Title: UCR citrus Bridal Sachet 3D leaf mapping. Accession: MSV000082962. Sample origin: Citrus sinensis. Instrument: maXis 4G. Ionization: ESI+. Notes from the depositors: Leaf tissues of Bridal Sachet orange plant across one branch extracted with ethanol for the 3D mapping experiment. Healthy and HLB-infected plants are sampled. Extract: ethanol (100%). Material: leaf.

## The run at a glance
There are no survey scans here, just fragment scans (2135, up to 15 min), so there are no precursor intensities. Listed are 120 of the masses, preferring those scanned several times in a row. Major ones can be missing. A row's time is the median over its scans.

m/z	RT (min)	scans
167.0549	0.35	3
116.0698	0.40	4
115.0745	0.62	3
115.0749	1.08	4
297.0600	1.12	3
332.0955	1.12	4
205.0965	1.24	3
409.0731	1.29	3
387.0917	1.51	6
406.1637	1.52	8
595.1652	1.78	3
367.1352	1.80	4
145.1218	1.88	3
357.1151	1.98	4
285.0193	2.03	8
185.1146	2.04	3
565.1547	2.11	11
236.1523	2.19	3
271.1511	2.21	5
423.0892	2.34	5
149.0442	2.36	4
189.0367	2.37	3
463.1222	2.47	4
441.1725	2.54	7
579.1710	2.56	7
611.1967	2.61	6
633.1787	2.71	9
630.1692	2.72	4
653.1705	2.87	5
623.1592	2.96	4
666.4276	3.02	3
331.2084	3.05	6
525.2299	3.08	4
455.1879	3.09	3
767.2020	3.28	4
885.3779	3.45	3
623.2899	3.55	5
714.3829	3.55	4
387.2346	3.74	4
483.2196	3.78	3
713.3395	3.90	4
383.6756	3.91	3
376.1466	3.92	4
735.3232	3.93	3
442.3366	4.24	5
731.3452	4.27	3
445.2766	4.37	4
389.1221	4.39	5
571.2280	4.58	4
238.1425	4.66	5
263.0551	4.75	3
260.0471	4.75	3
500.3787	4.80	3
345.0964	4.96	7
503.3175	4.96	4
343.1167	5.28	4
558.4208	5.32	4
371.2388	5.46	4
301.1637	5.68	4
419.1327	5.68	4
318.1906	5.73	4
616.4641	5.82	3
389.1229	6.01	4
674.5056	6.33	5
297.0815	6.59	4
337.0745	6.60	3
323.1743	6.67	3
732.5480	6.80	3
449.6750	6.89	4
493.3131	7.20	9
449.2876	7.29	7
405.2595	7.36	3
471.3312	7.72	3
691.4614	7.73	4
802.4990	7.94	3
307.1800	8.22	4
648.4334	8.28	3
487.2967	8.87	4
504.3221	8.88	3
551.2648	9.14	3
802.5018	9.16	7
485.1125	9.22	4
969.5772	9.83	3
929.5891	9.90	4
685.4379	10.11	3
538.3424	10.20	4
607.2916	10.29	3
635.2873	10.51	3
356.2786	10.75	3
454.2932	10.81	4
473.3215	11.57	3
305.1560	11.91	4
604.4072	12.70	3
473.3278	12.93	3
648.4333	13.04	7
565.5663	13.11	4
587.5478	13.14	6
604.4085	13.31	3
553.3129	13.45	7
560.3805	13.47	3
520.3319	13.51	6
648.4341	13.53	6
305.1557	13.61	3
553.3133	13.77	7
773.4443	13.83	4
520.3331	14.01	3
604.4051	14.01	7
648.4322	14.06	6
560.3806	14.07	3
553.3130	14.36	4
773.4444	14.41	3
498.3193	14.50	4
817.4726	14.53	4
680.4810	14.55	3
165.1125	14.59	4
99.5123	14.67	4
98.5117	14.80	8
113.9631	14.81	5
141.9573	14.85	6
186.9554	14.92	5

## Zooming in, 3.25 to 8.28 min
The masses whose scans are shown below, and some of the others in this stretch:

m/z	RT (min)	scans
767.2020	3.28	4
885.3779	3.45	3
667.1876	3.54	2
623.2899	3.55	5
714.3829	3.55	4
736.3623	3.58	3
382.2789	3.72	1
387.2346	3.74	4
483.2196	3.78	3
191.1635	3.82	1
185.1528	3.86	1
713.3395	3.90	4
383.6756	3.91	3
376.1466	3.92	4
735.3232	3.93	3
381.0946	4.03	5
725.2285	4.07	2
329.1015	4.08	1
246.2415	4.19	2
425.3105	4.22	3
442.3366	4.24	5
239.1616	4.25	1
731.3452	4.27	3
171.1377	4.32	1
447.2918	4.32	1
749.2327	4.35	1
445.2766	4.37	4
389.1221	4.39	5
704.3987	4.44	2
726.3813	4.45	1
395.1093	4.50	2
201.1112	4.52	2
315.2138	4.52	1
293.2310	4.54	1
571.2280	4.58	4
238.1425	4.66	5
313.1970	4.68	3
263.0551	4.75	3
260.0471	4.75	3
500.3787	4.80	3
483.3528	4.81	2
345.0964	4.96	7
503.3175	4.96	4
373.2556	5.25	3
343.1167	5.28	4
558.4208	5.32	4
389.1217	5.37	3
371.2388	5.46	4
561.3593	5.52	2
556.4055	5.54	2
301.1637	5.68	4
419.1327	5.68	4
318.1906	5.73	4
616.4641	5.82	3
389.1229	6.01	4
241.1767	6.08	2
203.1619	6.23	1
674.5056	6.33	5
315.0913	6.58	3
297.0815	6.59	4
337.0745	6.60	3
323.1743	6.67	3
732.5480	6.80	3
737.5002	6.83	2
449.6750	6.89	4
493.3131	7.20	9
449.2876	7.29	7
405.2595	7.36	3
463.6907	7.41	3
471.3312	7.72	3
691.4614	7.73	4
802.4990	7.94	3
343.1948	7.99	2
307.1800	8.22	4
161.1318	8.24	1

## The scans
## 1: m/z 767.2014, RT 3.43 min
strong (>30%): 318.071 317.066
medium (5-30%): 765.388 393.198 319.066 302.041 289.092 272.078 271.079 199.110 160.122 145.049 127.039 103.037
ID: Best ion formula, uncertain: C34H39O20+. Estimated probability 0.63.

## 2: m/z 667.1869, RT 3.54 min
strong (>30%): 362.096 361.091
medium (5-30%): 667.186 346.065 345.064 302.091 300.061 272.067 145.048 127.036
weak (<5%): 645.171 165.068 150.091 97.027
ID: Ion C30H35O17+, likely [M+H]+ of C30H34O17; structure open. Estimated probability 0.92.
Candidates for C30H34O17 [M+H]+, with the chance of each:
  COc1cc(-c2cc(=O)c3c(O)c(OC)c(OC4OC(COC(=O)CC(C)(O)CC(=O)O)C(O)C(O)C4O)c(OC)c3o2)ccc1O, p=0.13
  COc1cc(-c2cc(=O)c3c(O)c(OC)c(O)c(OC)c3o2)ccc1OC1OC(COC(=O)CC(C)(O)CC(=O)O)C(O)C(O)C1O, p=0.09
  COc1cc(-c2cc(=O)c3c(O)c(OC)c(OC4OC(COC(=O)CC(C)(O)CC(=O)O)C(O)C(O)C4O)cc3o2)cc(OC)c1O (in silico), p=0.07
  none of these, p=0.71

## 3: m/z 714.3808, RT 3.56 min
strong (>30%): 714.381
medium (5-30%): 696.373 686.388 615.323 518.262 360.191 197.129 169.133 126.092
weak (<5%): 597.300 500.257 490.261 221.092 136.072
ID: Ion C35H52N7O9+, likely [M+H]+ of C35H51N7O9; structure open. Estimated probability 0.92. Class: Carboxylic acids and derivatives. A better scan would help confirm this.
Candidates for C35H51N7O9 [M+H]+, with the chance of each:
  CC(C)C1NC(=O)C2CCCN2C(=O)C(C(C)C)NC(=O)C2CCCN2C(=O)C(C(C)O)NC(=O)CNC(=O)C(Cc2ccc(O)cc2)NC1=O (in silico), p=0.19
  none of these, p=0.81

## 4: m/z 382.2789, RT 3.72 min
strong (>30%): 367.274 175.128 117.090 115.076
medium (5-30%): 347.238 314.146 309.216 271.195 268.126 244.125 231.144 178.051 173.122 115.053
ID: Best ion formula, uncertain: C18H40NO7+.

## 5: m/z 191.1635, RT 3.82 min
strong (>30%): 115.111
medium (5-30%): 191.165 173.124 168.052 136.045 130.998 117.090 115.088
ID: Best ion formula, uncertain: C10H23O3+. Estimated probability 0.68.

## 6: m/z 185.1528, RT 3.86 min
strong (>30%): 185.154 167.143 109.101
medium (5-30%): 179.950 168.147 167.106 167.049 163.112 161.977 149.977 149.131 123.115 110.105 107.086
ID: Ion C11H21O2+, likely [M+H]+ of C11H20O2; structure open. A better scan would help confirm this. Estimated probability 0.80.
Candidates for C11H20O2 [M+H]+, with the chance of each:
  delta-Undecalactone, CCCCCCC1CCCC(=O)O1, p=0.15
  none of these, p=0.85

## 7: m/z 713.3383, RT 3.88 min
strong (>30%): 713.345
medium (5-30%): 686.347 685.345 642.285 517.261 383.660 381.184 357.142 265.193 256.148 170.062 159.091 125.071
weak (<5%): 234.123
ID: Ion C37H45N8O7+, likely [M+H]+ of C37H44N8O7; structure open. A better scan would help confirm this. Estimated probability 0.93.
Candidates for C37H44N8O7 [M+H]+, with the chance of each:
  CC1NC(=O)CNC(=O)CNC(=O)C(Cc2ccccc2)NC(=O)C(Cc2c[nH]c3ccccc23)NC(=O)C2CCCN2C(=O)C2CCCN2C1=O (in silico), p=0.19
  none of these, p=0.81

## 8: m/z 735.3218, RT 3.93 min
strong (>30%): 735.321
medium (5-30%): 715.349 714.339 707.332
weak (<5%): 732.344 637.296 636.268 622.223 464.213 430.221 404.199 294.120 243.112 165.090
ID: Appears at about the same time as scan 7, and the two masses fit one molecule, C37H44N8O7, as [M+H]+ there and [M+Na]+ here. That would make the ion C37H44N8NaO7+.

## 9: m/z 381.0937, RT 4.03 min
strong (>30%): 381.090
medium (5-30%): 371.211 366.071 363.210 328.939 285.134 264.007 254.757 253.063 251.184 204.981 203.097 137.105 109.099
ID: Composition C19H18NaO7+; not identified further. A better scan would help confirm this.

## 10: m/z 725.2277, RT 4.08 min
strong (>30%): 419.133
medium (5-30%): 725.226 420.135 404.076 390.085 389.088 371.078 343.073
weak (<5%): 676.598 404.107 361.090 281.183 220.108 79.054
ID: Ion C33H41O18+, likely [M+H]+ of C33H40O18; structure open. Estimated probability 0.75.
Candidates for C33H40O18 [M+H]+, with the chance of each:
  Natsudaidain 3-(4-O-3-hydroxy-3-methylglutaroylglucoside), COc1ccc(-c2oc3c(OC)c(OC)c(OC)c(OC)c3c(=O)c2OC2OC(CO)C(OC(=O)CC(C)(O)CC(=O)O)C(O)C2O)cc1OC, p=0.15
  COc1ccc(-c2oc3c(OC)c(OC)c(OC)c(OC)c3c(=O)c2OC2OC(COC(=O)CC(C)(O)CC(=O)O)C(O)C(O)C2O)cc1OC, p=0.07
  none of these, p=0.78

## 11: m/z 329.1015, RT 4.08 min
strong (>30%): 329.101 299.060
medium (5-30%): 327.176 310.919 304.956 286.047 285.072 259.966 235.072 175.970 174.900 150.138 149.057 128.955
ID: Composition C18H17O6+; not identified further. A better scan would help confirm this.

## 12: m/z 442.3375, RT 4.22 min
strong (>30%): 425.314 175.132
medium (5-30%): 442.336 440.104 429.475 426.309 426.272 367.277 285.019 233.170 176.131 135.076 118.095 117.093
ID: Best ion formula, uncertain: C21H48NO8+. Another ion of the same compound would help confirm this.

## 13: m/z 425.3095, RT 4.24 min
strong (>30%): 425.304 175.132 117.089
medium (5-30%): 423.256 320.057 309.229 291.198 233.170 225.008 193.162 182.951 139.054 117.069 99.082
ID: Likely PPG (7), CC(O)COC(C)COC(C)COC(C)COC(C)COC(C)COC(C)CO (C21H44O8, [M+H]+). Estimated probability 0.83.
Candidates for C21H44O8 [M+H]+, with the chance of each:
  PPG (7), CC(O)COC(C)COC(C)COC(C)COC(C)COC(C)COC(C)CO, p=0.83
  none of these, p=0.17

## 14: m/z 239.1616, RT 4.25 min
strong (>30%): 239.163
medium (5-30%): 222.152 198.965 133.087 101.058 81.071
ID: Best ion formula, uncertain: C12H24NaO3+. Estimated probability 0.60.
Candidates for C12H24O3 [M+Na]+, with the chance of each:
  12-Hydroxy lauric acid, O=C(O)CCCCCCCCCCCO, p=0.34
  none of these, p=0.66

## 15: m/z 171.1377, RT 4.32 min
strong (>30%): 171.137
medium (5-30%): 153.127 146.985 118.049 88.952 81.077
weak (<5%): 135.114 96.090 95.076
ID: Ion C10H19O2+, likely [M+H]+ of C10H18O2; structure open.

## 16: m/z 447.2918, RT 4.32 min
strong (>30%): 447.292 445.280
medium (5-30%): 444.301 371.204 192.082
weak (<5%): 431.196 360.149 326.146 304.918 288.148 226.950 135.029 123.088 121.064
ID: Best ion formula, uncertain: C21H44NaO8+. Another ion of the same compound would help confirm this.

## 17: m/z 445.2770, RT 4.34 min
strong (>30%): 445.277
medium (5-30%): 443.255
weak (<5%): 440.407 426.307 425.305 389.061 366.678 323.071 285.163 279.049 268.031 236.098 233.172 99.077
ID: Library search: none. Formula: undetermined.

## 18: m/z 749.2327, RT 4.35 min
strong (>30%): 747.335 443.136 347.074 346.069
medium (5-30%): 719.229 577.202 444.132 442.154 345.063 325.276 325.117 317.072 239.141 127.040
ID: Best ion formula, uncertain: C33H42NaO18+. A better scan would help confirm this. Estimated probability 0.82.

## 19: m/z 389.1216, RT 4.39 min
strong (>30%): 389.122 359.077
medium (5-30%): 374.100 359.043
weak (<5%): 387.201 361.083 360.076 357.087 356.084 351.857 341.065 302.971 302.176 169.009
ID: Ion C20H21O8+, likely [M+H]+ of C20H20O8; structure open. Estimated probability 0.81.

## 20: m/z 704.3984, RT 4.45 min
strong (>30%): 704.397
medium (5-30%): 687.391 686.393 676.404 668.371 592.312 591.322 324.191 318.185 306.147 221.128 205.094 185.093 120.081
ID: Ion C34H54N7O9+, likely [M+H]+ of C34H53N7O9; structure open. Estimated probability 0.84.

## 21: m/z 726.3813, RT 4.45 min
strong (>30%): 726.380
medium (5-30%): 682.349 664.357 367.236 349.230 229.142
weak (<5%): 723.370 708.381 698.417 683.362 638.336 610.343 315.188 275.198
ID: Elutes with scan 20, and the two masses fit one molecule, C34H53N7O9, as [M+H]+ there and [M+Na]+ here. So this ion is probably C34H53N7NaO9+.

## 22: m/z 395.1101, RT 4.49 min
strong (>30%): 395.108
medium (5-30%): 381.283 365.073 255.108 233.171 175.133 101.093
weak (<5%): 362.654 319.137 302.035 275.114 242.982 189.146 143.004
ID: Best ion formula, uncertain: C20H20NaO7+. A better scan would help confirm this.

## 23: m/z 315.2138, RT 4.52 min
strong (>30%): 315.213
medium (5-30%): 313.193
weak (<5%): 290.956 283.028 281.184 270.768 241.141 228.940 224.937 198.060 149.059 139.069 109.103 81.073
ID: Composition C15H32NaO5+; not identified further. Another ion of the same compound would help confirm this.

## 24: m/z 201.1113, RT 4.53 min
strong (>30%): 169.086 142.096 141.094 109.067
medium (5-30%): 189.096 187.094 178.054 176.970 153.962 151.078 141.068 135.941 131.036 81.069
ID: Composition C10H17O4+; not identified further. A better scan would help confirm this. Some main peaks are unassigned, so the spectrum may be mixed.

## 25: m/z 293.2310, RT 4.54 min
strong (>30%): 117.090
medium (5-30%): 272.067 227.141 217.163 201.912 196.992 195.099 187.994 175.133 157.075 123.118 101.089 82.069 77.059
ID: Ion C15H33O5+, likely [M+H]+ of C15H32O5; structure open. Estimated probability 0.91. Class: Organooxygen compounds. A better scan would help confirm this.
Candidates for C15H32O5 [M+H]+, with the chance of each:
  CC(O)COC(C)COC(C)COC(C)COC(C)C, p=0.13
  CC(C)OC(C)COC(C)COC(C)COC(C)CO, p=0.03
  none of these, p=0.84

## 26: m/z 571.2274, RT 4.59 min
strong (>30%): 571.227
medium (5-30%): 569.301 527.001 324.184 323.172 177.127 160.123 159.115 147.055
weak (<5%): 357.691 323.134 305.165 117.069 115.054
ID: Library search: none. Formula: undetermined. Low-mass fragments fit 115.054 C9H7+.

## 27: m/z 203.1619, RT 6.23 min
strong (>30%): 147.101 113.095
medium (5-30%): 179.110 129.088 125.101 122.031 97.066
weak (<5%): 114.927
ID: Best ion formula, uncertain: C11H23O3+. Estimated probability 0.83.

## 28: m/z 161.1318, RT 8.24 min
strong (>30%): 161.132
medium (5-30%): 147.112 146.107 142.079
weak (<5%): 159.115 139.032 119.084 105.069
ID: Best ion formula, uncertain: C12H17+.

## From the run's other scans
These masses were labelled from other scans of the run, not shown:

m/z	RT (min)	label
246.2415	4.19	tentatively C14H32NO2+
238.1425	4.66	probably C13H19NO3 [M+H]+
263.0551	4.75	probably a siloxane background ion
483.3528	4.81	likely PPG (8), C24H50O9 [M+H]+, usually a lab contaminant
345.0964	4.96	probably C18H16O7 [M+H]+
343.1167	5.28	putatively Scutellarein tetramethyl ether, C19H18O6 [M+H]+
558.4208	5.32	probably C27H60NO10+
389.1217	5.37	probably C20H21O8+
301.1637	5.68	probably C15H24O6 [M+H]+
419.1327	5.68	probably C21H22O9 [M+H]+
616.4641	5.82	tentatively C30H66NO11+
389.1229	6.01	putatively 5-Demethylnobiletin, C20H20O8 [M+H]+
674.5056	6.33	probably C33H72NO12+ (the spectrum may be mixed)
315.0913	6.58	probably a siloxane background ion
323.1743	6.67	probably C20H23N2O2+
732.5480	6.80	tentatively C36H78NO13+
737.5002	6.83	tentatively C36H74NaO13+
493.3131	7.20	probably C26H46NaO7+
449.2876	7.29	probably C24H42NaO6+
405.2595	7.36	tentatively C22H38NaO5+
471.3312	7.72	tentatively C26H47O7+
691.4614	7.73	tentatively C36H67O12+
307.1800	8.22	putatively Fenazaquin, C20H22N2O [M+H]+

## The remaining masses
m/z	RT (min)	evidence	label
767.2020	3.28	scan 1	tentatively C34H39O20+
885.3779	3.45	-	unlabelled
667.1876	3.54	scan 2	probably C30H34O17 [M+H]+
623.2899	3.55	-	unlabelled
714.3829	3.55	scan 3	probably C35H51N7O9 [M+H]+
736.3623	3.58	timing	probably [M+Na]+ of the molecule that gives 714.3829 (C35H51N7O9)
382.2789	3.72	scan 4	tentatively C18H40NO7+
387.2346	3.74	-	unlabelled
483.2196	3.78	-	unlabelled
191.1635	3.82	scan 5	tentatively C10H23O3+
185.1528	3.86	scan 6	probably C11H20O2 [M+H]+
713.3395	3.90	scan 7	probably C37H44N8O7 [M+H]+
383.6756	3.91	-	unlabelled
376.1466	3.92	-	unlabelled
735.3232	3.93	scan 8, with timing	probably [M+Na]+ of the molecule that gives 713.3395 (C37H44N8O7)
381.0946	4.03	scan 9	probably C19H18NaO7+
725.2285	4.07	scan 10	probably C33H40O18 [M+H]+
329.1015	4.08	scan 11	probably C18H17O6+
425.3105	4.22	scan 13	likely PPG (7), C21H44O8 [M+H]+, usually a lab contaminant
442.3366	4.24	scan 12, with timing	probably [M+NH4]+ of the molecule that gives 425.3105 (likely PPG (7)), usually a lab contaminant
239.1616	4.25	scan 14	tentatively C12H24NaO3+
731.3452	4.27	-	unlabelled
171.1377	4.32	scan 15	probably C10H18O2 [M+H]+
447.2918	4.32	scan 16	tentatively C21H44NaO8+
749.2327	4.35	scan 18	tentatively C33H42NaO18+
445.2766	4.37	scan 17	unlabelled
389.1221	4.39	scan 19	probably C20H20O8 [M+H]+
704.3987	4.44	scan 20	probably C34H53N7O9 [M+H]+
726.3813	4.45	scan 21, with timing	probably [M+Na]+ of the molecule that gives 704.3987 (C34H53N7O9)
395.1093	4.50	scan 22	tentatively C20H20NaO7+
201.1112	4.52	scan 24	probably C10H17O4+ (the spectrum may be mixed)
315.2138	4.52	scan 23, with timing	probably [M+Na]+ of the molecule that gives 293.2310 (C15H32O5)
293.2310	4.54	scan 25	probably C15H32O5 [M+H]+
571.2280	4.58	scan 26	unlabelled
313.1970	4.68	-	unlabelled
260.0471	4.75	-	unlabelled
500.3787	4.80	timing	probably [M+NH4]+ of the molecule that gives 483.3528 (likely PPG (8)), usually a lab contaminant
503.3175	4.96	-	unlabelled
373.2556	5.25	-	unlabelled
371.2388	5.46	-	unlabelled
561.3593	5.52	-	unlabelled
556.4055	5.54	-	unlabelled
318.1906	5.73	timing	probably [M+NH4]+ of the molecule that gives 301.1637 (C15H24O6)
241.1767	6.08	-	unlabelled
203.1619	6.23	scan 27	tentatively C11H23O3+
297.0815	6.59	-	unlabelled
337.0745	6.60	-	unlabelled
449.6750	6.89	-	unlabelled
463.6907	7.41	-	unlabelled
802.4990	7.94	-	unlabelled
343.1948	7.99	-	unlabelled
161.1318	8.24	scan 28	tentatively C12H17+

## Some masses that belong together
- At 3.55 min, 2 masses probably come from one molecule, C35H51N7O9: 714.3829 [M+H]+ and 736.3623 [M+Na]+.
- At 3.90 min, 2 masses probably come from one molecule, C37H44N8O7: 713.3395 [M+H]+ and 735.3232 [M+Na]+.
- At 4.22 min, 2 masses probably come from one molecule, likely PPG (7) (C21H44O8), usually a lab contaminant: 425.3105 [M+H]+ and 442.3366 [M+NH4]+.
- At 4.44 min, 2 masses probably come from one molecule, C34H53N7O9: 704.3987 [M+H]+ and 726.3813 [M+Na]+.
- At 4.54 min, 2 masses probably come from one molecule, C15H32O5: 293.2310 [M+H]+ and 315.2138 [M+Na]+.
- At 4.81 min, 2 masses probably come from one molecule, likely PPG (8) (C24H50O9), usually a lab contaminant: 483.3528 [M+H]+ and 500.3787 [M+NH4]+.
- At 5.68 min, 2 masses probably come from one molecule, C15H24O6: 301.1637 [M+H]+ and 318.1906 [M+NH4]+.